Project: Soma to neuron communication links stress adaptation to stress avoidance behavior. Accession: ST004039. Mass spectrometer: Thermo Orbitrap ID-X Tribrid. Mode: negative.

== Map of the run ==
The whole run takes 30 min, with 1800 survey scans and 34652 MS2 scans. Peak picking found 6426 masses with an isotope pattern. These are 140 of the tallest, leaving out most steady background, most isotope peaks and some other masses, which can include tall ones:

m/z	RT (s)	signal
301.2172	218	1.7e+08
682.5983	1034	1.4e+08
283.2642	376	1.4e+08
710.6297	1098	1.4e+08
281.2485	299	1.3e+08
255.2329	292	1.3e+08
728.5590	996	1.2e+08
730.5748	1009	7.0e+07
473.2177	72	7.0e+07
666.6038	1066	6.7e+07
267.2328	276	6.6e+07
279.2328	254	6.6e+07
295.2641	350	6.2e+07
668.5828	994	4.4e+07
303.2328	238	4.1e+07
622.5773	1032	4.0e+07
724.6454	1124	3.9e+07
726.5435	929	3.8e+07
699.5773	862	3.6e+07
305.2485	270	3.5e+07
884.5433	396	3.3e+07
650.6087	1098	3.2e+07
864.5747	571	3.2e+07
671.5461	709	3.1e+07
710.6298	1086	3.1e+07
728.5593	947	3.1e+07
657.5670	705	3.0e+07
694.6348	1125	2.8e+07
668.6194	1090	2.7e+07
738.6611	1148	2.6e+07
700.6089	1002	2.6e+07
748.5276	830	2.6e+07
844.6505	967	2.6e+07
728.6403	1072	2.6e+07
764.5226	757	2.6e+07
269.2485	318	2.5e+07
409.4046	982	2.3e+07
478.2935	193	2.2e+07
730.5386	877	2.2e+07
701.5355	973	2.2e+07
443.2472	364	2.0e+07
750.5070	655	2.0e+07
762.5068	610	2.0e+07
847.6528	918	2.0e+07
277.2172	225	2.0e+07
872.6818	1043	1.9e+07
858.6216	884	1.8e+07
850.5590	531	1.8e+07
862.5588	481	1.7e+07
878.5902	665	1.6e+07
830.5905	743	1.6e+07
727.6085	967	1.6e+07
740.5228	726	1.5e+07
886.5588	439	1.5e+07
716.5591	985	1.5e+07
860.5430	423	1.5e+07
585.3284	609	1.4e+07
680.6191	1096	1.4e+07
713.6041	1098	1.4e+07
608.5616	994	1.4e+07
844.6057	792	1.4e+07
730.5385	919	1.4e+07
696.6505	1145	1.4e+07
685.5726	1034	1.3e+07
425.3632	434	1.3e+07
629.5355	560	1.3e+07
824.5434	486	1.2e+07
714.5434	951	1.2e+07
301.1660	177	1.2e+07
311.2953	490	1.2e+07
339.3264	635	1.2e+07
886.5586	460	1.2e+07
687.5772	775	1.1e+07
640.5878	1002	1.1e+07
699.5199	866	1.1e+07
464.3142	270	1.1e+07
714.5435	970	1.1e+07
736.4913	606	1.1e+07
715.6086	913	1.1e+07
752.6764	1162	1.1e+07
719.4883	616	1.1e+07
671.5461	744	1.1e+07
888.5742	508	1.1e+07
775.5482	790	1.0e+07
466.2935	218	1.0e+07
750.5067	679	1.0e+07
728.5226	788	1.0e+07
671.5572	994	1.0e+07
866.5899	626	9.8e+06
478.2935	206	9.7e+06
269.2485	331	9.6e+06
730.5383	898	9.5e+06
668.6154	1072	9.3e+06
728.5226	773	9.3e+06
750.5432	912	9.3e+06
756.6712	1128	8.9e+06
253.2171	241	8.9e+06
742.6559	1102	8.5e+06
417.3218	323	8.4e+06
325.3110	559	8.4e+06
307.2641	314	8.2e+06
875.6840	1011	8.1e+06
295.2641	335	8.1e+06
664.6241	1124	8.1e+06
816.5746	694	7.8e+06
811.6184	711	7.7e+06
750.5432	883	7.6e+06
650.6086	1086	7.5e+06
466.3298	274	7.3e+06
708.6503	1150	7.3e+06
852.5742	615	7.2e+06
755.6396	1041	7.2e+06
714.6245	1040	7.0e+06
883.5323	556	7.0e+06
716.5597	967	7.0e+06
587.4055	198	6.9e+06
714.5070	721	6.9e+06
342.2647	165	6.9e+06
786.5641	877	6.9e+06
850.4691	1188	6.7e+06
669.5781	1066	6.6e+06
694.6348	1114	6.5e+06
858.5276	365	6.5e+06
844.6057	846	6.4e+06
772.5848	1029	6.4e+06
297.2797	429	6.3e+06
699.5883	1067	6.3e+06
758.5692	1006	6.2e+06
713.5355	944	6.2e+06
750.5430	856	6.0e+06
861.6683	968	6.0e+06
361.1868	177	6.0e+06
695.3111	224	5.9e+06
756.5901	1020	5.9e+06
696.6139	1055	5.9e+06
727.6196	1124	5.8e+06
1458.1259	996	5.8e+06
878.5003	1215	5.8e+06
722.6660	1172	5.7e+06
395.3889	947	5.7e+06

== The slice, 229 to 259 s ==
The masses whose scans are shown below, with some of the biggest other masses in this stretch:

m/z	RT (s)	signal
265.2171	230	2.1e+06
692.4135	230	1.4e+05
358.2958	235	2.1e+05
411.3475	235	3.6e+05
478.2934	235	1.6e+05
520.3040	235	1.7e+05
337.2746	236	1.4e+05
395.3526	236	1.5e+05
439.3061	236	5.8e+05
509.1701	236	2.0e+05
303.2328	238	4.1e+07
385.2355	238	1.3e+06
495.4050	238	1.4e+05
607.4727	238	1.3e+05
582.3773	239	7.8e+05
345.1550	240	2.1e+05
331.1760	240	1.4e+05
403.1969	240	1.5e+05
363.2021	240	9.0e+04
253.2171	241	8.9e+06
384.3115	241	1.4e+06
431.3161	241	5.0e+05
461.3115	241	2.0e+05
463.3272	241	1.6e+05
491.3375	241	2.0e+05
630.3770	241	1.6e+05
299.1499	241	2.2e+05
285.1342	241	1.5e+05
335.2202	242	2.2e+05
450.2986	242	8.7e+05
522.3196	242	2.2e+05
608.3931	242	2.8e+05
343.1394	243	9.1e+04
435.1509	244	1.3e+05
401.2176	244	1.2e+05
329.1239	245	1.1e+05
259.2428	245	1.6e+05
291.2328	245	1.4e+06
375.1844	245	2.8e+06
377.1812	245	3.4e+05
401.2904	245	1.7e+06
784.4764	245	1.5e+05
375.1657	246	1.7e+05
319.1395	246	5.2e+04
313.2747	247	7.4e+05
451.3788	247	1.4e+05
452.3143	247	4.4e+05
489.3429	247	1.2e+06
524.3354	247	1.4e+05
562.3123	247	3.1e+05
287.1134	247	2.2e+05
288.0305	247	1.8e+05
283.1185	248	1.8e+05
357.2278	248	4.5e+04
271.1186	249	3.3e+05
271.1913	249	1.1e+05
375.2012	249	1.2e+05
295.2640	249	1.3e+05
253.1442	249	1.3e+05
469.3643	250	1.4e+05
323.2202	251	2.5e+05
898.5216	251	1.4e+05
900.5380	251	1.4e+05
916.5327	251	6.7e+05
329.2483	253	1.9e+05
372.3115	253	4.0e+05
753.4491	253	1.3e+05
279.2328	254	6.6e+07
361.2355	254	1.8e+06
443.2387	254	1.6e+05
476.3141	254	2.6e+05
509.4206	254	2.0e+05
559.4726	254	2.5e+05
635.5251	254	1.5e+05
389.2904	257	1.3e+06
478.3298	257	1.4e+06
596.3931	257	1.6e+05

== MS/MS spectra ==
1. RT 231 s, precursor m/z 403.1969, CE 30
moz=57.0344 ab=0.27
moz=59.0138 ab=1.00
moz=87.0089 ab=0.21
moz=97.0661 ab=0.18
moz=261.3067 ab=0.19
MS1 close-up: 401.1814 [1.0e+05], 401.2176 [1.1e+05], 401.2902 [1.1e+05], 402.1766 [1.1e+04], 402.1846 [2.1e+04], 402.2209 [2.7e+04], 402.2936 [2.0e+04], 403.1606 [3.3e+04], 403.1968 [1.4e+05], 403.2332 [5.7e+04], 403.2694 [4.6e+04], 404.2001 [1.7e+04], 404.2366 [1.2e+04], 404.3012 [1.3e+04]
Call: Composition C19H31O9-; not identified further.
Peak formulas, by exact mass:
- 97.0661 C6H9O-
- 87.0089 C3H3O3-
- 59.0138 C2H3O2-
- 57.0344 C3H5O-

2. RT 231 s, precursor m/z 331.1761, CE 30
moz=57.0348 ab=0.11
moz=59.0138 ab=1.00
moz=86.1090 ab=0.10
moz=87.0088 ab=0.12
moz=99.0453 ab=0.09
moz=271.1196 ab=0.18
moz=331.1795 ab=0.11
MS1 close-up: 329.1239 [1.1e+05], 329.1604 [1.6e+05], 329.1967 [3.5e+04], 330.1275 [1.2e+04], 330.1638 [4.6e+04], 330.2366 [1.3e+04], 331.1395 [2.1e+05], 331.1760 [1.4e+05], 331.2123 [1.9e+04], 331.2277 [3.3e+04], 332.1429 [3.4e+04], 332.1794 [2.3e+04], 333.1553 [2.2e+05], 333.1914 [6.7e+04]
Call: Composition C16H27O7-; not identified further.
Peak formulas, by exact mass:
- 331.1795 precursor
- 271.1196 C13H19O6- (C3H8O lost)
- 99.0453 C5H7O2-
- 87.0088 C3H3O3-
- 59.0138 C2H3O2-
- 57.0348 C3H5O-

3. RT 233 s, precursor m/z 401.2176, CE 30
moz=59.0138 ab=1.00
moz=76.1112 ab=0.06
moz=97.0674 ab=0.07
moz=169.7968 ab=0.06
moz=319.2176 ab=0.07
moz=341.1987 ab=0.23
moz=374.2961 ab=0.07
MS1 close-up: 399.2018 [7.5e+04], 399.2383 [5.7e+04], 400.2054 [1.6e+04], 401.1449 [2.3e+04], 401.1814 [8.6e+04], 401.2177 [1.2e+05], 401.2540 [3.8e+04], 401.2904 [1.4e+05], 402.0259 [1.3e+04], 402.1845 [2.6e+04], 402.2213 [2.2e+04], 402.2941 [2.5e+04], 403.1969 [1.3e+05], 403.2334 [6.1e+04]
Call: Composition C20H33O8-; not identified further.
Peak formulas, by exact mass:
- 59.0138 C2H3O2-

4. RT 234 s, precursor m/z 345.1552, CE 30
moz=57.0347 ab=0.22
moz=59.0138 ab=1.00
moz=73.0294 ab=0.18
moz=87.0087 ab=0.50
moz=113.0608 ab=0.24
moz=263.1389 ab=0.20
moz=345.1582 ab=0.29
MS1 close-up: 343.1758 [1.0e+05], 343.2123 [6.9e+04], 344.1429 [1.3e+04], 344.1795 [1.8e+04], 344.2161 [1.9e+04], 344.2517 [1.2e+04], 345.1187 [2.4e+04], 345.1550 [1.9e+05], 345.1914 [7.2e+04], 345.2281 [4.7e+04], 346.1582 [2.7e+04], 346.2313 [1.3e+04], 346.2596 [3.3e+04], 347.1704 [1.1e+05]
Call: Composition C16H25O8-; not identified further.
Peak formulas, by exact mass:
- 345.1582 precursor
- 113.0608 C6H9O2-
- 87.0087 C3H3O3-
- 73.0294 C3H5O2-
- 59.0138 C2H3O2-
- 57.0347 C3H5O-

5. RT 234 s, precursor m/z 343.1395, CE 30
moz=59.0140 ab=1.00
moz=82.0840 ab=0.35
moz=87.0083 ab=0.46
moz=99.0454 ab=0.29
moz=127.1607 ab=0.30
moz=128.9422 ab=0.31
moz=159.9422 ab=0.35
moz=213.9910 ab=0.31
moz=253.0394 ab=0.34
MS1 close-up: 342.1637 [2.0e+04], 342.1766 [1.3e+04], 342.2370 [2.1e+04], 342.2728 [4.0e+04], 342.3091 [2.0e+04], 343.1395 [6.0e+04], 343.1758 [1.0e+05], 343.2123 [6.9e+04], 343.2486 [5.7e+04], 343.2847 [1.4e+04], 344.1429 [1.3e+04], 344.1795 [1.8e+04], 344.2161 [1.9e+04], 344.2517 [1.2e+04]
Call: Tentative composition C16H23O8-. This scan alone may not settle the call. The spectrum may be mixed.

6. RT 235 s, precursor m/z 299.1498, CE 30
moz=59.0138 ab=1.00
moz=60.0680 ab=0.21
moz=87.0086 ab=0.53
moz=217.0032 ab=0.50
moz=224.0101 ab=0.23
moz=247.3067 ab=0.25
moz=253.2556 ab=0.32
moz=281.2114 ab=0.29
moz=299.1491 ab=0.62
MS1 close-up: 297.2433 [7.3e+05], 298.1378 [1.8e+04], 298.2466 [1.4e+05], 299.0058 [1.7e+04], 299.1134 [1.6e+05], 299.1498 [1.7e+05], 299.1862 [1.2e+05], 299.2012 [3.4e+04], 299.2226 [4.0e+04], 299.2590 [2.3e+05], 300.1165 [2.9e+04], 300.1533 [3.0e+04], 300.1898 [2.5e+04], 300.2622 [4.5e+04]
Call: Composition C15H23O6-; not identified further. Another ion of the same compound would help confirm this. The spectrum may be mixed.

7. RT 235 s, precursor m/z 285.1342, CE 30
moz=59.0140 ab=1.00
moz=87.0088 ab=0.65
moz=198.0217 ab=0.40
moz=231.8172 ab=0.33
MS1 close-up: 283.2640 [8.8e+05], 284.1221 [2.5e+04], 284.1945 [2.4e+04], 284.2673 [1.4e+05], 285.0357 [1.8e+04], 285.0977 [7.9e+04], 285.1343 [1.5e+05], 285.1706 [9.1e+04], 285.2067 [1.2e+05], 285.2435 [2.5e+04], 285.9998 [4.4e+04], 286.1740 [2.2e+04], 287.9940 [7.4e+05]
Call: Tentative composition C14H21O6-. The spectrum may be mixed.
Peak formulas, by exact mass:
- 87.0088 C3H3O3-
- 59.0140 C2H3O2-

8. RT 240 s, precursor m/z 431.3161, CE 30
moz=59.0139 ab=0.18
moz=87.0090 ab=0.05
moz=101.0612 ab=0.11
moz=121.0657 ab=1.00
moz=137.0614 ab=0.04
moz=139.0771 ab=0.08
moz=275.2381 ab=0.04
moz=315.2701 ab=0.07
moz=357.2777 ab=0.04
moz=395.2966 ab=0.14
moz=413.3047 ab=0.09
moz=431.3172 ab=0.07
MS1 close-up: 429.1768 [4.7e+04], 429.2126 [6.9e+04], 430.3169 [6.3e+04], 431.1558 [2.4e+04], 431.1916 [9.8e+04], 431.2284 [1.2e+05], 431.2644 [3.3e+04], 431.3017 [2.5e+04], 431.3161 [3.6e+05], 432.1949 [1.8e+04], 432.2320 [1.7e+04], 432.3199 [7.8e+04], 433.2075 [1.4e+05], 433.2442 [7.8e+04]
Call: Composition C27H43O4-; not identified further.
Peak formulas, by exact mass:
- 431.3172 precursor
- 413.3047 C27H41O3- (H2O lost)
- 315.2701 C22H35O-
- 275.2381 C19H31O-
- 139.0771 C8H11O2-
- 121.0657 C8H9O-
- 101.0612 C5H9O2-
- 87.0090 C3H3O3-
- 59.0139 C2H3O2-

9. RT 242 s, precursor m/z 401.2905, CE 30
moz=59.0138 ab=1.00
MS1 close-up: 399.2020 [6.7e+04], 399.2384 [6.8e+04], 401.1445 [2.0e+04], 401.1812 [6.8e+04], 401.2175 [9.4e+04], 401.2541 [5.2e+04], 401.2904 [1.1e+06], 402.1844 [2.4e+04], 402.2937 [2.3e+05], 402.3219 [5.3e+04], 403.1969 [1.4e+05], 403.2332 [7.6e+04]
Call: Composition C22H41O6-; not identified further.
Peak formulas, by exact mass:
- 59.0138 C2H3O2-

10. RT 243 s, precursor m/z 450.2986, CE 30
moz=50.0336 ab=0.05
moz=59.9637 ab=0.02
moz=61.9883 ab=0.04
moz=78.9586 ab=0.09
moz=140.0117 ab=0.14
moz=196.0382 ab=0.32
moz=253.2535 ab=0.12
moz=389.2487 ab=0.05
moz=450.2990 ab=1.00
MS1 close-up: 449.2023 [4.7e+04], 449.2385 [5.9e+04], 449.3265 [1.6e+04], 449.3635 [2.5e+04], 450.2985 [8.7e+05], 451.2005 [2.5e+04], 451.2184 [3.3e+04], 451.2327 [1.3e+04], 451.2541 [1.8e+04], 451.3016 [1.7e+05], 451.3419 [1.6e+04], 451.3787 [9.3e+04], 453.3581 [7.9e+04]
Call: Composition C22H45NO6P-; not identified further. Likely class: Glycerophospholipids.
Peak formulas, by exact mass:
- 450.2990 precursor
- 253.2535 C17H33O-
- 196.0382 C5H11NO5P-
- 140.0117 C2H7NO4P-
- 78.9586 O3P-

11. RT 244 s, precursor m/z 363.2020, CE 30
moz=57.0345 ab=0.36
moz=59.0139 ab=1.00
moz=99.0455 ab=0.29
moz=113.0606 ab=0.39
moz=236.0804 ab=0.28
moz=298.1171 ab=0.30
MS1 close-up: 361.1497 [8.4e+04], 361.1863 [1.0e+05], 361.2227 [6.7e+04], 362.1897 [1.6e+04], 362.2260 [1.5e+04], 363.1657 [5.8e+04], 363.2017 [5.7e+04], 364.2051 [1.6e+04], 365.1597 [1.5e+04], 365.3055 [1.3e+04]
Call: Composition C17H31O8-; not identified further.
Peak formulas, by exact mass:
- 113.0606 C6H9O2-
- 99.0455 C5H7O2-
- 59.0139 C2H3O2-
- 57.0345 C3H5O-

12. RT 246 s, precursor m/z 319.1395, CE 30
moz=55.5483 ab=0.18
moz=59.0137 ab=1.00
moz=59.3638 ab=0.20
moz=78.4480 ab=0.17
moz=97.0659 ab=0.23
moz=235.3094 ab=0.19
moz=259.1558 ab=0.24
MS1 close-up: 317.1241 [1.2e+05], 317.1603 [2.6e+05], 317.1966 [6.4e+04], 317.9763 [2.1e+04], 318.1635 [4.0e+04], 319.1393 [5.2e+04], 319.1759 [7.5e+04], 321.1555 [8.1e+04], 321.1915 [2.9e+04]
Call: Tentative composition C14H23O8-. Another ion of the same compound would help confirm this. The spectrum may be mixed.
Peak formulas, by exact mass:
- 97.0659 C6H9O-
- 59.0137 C2H3O2-

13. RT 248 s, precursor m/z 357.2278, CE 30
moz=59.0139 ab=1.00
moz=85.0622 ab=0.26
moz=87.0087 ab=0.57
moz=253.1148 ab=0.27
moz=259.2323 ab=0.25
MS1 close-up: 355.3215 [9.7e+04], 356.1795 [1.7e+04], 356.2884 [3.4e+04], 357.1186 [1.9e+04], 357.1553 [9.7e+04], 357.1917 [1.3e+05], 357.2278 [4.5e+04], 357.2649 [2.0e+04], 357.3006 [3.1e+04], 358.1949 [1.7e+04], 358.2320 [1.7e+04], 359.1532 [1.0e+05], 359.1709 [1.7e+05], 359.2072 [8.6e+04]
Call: Tentative composition C19H33O6-. The spectrum may be mixed.
Peak formulas, by exact mass:
- 87.0087 C3H3O3-
- 59.0139 C2H3O2-

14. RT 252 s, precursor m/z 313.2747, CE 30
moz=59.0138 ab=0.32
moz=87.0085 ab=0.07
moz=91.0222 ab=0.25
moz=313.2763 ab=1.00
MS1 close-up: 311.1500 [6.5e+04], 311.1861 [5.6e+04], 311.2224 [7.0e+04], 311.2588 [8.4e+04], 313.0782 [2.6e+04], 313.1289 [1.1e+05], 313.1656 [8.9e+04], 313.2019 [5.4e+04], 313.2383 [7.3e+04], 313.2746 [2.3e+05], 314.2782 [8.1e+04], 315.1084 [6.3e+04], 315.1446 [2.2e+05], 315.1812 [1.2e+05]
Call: Tentative composition C19H37O3-. This scan alone may not settle the call. The spectrum may be mixed.
Peak formulas, by exact mass:
- 313.2763 precursor
- 87.0085 C3H3O3-
- 59.0138 C2H3O2-

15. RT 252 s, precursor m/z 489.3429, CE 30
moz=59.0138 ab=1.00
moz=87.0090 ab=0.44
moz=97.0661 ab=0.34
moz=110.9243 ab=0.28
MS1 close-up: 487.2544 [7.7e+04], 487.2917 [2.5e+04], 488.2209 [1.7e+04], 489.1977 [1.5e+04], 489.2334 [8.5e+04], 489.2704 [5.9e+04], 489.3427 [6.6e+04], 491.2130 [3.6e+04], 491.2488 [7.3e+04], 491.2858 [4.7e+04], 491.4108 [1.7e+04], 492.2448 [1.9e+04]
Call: Tentative composition C26H49O8-. This scan alone may not settle the call. The spectrum may be mixed.
Peak formulas, by exact mass:
- 97.0661 C6H9O-
- 87.0090 C3H3O3-
- 59.0138 C2H3O2-

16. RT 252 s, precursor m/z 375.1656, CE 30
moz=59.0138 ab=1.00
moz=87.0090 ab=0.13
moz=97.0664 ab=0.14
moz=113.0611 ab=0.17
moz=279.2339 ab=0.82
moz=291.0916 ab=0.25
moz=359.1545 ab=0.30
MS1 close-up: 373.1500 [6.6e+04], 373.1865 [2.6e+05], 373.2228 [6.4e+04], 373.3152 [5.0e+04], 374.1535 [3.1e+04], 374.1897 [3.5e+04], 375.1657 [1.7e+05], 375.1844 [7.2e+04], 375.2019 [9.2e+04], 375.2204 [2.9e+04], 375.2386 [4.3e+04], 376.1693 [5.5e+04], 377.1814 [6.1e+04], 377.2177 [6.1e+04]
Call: Tentative composition C17H27O9-. This scan alone may not settle the call. The spectrum may be mixed.
Peak formulas, by exact mass:
- 113.0611 C6H9O2-
- 97.0664 C6H9O-
- 87.0090 C3H3O3-
- 59.0138 C2H3O2-

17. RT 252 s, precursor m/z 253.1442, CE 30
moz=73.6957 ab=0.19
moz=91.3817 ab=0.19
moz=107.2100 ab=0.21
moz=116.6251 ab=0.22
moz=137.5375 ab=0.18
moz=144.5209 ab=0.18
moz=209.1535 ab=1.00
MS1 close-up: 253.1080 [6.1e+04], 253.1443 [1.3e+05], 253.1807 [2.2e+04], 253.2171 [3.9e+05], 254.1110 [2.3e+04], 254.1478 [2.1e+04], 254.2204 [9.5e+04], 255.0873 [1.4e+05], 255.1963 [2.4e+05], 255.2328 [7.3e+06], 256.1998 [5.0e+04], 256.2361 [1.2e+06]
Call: Composition C14H21O4-; not identified further. This scan alone may not settle the call. The spectrum may be mixed.

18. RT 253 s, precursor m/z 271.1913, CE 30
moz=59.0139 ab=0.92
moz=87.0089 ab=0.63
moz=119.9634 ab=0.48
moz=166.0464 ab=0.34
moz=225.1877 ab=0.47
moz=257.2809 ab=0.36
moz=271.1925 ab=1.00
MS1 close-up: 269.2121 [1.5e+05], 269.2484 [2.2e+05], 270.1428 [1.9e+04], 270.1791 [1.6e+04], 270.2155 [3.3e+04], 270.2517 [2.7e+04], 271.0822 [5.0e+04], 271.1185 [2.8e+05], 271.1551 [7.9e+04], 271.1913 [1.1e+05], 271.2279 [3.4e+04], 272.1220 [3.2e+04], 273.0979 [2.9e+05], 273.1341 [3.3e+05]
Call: Composition C15H27O4-; not identified further. This scan alone may not settle the call. The spectrum may be mixed.

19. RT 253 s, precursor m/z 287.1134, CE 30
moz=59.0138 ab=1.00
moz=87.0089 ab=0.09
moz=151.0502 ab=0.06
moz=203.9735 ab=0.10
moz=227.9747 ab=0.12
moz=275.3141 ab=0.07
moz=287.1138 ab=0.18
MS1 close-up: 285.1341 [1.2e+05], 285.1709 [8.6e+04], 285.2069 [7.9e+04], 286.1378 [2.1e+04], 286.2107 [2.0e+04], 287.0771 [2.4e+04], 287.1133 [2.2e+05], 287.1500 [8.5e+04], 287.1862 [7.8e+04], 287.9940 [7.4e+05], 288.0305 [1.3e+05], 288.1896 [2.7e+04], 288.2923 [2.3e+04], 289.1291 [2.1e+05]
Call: Tentative composition C13H19O7-.
Peak formulas, by exact mass:
- 287.1138 precursor
- 87.0089 C3H3O3-
- 59.0138 C2H3O2-

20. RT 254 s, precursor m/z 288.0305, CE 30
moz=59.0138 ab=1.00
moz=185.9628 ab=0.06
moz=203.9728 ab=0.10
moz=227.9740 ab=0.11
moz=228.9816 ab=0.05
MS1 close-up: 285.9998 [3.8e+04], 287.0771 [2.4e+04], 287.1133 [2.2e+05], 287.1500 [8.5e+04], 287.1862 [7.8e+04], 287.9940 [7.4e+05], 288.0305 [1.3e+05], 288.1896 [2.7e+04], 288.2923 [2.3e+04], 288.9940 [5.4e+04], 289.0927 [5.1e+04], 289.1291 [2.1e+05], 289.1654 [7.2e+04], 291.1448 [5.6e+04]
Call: Formula candidates: C11H12Cl2N3O2-, score 0.62. Top candidate: [M-H]- of C11H13Cl2N3O2. Under C11H12Cl2N3O2-: assigned product ions: 227.9740 C8H4Cl2N3O-, 203.9728 C6H4Cl2N3O-, 185.9628 C6H2Cl2N3-, 59.0138 C2H3O2-. The spectrum may be mixed.

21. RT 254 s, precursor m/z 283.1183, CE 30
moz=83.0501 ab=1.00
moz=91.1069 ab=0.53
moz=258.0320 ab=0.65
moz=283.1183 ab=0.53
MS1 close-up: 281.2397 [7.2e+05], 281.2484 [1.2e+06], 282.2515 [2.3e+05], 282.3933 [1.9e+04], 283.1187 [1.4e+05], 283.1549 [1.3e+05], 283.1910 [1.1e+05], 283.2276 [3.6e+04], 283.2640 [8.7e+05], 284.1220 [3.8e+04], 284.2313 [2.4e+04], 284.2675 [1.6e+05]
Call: Tentative composition C14H19O6-. The spectrum may be mixed.

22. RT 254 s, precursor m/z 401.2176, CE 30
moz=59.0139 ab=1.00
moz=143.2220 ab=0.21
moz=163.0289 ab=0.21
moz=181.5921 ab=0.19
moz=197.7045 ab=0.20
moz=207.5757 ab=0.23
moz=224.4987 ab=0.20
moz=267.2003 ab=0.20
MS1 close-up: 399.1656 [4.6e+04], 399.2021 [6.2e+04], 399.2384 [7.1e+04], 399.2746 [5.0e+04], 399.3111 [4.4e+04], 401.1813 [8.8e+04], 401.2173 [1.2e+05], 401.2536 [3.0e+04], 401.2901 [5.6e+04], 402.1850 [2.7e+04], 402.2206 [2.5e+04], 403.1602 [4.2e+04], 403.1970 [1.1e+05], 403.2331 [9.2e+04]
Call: Tentative composition C20H33O8-. Some main peaks are unassigned, so the spectrum may be mixed. The spectrum may be mixed.

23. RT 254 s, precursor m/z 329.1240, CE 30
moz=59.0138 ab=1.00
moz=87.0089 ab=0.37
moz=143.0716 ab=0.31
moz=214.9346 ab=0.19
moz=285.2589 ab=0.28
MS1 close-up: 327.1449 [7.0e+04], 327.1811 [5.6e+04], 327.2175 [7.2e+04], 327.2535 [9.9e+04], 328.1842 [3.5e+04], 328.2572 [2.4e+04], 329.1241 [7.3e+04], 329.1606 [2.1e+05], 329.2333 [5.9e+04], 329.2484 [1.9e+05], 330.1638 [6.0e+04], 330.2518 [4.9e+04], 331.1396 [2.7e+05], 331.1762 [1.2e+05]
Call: Tentative composition C15H21O8-. The spectrum may be mixed.
Peak formulas, by exact mass:
- 143.0716 C7H11O3-
- 87.0089 C3H3O3-
- 59.0138 C2H3O2-

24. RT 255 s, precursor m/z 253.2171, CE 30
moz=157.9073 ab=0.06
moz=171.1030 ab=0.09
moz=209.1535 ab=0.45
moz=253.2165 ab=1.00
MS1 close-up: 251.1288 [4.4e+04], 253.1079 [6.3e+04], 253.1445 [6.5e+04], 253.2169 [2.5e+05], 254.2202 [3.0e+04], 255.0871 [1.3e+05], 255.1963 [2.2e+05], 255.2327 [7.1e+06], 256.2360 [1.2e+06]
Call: Composition C16H29O2-; not identified further. This scan alone may not settle the call.

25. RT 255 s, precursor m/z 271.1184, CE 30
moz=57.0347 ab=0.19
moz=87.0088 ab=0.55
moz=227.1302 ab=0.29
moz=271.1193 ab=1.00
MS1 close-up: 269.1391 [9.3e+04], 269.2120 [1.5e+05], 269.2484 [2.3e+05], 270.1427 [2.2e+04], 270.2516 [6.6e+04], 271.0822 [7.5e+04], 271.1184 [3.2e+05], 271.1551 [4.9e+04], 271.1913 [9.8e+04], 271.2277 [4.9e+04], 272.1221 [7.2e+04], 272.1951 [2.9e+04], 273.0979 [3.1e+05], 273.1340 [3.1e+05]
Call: Tentative composition C13H19O6-.
Peak formulas, by exact mass:
- 271.1193 precursor
- 87.0088 C3H3O3-
- 57.0347 C3H5O-

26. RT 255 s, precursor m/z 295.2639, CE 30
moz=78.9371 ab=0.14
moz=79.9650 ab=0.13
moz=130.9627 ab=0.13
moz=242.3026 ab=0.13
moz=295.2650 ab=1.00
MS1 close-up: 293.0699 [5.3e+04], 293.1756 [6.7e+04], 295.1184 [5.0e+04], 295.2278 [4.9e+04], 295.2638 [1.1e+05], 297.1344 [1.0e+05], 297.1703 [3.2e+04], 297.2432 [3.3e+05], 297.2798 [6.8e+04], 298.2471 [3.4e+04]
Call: Tentative composition C19H35O2-. This scan alone may not settle the call.

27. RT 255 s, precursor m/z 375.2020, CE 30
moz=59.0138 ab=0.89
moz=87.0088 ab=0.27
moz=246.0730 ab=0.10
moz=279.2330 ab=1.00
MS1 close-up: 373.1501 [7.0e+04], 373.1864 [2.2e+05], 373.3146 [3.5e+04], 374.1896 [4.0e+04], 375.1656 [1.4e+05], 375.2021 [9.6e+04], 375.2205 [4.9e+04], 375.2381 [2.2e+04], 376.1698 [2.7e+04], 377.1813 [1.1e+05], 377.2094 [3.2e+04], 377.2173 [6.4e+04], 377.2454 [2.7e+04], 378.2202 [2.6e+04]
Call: Tentative composition C18H31O8-. This scan alone may not settle the call. The spectrum may be mixed.
Peak formulas, by exact mass:
- 87.0088 C3H3O3-
- 59.0138 C2H3O2-

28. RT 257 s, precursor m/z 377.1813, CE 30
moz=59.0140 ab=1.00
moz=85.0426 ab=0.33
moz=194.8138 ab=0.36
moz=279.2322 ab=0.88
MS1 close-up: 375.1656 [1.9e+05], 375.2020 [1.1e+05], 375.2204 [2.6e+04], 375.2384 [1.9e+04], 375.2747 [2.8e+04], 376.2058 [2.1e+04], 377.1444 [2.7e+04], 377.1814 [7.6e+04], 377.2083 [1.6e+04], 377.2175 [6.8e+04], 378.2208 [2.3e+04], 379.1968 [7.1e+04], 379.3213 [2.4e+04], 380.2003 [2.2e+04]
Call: Composition C17H29O9-; not identified further. This scan alone may not settle the call. Some main peaks are unassigned, so the spectrum may be mixed. The spectrum may be mixed.

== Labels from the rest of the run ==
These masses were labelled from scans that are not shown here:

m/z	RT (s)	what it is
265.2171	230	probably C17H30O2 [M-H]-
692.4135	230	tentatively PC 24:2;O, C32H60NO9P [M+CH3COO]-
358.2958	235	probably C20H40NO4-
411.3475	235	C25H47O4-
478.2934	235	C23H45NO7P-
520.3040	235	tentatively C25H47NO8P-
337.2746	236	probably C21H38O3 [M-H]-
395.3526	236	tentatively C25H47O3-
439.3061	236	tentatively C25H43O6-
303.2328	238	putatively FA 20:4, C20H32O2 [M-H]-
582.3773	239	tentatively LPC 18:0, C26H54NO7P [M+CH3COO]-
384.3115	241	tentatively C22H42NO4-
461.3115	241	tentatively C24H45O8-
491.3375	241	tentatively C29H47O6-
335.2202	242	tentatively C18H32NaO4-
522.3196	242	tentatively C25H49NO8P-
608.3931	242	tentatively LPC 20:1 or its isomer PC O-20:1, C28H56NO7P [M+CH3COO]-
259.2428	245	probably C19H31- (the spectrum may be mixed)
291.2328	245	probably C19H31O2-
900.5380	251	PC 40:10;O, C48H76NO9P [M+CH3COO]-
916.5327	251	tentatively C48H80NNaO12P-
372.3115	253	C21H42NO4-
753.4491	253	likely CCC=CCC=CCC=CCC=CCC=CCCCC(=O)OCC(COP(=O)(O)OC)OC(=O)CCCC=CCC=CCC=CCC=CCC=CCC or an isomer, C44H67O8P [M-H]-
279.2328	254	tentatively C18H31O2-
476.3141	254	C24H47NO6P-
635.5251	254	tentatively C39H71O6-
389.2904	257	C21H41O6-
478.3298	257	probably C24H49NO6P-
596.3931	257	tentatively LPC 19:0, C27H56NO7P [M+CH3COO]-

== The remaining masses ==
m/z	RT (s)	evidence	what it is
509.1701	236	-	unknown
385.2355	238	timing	probably [M-H+CH3COONa]- of the molecule that gives 303.2328 (putatively FA 20:4)
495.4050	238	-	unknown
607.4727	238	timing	probably [2M-H]- of the molecule that gives 303.2328 (putatively FA 20:4)
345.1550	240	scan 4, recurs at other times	C16H25O8- (perhaps background, or a peak's tail)
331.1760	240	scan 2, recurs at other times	C16H27O7- (perhaps background, or a peak's tail)
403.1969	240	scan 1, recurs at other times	C19H31O9- (perhaps background, or a peak's tail)
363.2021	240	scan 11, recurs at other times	C17H31O8- (perhaps background, or a peak's tail)
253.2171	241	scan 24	probably C16H29O2-
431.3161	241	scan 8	C27H43O4-
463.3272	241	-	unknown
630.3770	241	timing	probably [M-H+CH3COONa]- of the molecule that gives 608.3931 (tentatively LPC 20:1 or its isomer PC O-20:1)
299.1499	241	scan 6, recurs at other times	probably C15H23O6- (the spectrum may be mixed) (perhaps background, or a peak's tail)
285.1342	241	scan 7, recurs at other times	tentatively C14H21O6- (the spectrum may be mixed) (perhaps background, or a peak's tail)
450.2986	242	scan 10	C22H45NO6P-
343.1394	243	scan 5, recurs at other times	tentatively C16H23O8- (the spectrum may be mixed) (perhaps background, or a peak's tail)
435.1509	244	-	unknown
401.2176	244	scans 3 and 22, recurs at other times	C20H33O8- (perhaps background, or a peak's tail)
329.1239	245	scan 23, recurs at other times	tentatively C15H21O8- (the spectrum may be mixed) (perhaps background, or a peak's tail)
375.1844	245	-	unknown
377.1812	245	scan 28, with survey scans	probably an isotope peak of 375.1844, and not the ion that its scan alone suggests
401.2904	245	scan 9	C22H41O6-
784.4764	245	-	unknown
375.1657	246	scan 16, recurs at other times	tentatively C17H27O9- (the spectrum may be mixed) (perhaps background, or a peak's tail)
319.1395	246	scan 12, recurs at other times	tentatively C14H23O8- (the spectrum may be mixed) (perhaps background, or a peak's tail)
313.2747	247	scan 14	tentatively C19H37O3- (the spectrum may be mixed)
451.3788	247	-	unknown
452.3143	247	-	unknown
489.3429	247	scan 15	tentatively C26H49O8- (the spectrum may be mixed)
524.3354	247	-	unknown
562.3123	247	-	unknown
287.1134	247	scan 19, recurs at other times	tentatively C13H19O7- (perhaps background, or a peak's tail)
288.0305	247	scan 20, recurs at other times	unknown (perhaps background, or a peak's tail)
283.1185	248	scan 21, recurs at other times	tentatively C14H19O6- (the spectrum may be mixed) (perhaps background, or a peak's tail)
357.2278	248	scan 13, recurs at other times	tentatively C19H33O6- (the spectrum may be mixed) (perhaps background, or a peak's tail)
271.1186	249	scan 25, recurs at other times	tentatively C13H19O6- (perhaps background, or a peak's tail)
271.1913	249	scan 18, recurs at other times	probably C15H27O4- (the spectrum may be mixed) (perhaps background, or a peak's tail)
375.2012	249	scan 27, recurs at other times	tentatively C18H31O8- (the spectrum may be mixed) (perhaps background, or a peak's tail)
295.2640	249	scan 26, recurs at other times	tentatively C19H35O2- (perhaps background, or a peak's tail)
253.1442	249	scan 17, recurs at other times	probably C14H21O4- (the spectrum may be mixed) (perhaps background, or a peak's tail)
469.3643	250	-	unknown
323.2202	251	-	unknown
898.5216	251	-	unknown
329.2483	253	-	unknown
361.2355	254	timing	probably [M-H+CH3COONa]- of the molecule that gives 279.2328 (tentatively C18H32O2)
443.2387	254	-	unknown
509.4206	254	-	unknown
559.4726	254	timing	probably [2M-H]- of the molecule that gives 279.2328 (tentatively C18H32O2)

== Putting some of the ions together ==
- At 238 s, 3 masses probably come from one molecule, putatively FA 20:4 (C20H32O2): 303.2328 [M-H]-, 385.2355 [M-H+CH3COONa]- and 607.4727 [2M-H]-.
- At 242 s, 2 masses probably come from one molecule, tentatively LPC 20:1 or its isomer PC O-20:1 (C28H56NO7P): 608.3931 [M+CH3COO]- and 630.3770 [M-H+CH3COONa]-.
- At 254 s, 3 masses probably come from one molecule, C18H32O2: 279.2328 [M-H]-, 361.2355 [M-H+CH3COONa]- and 559.4726 [2M-H]-.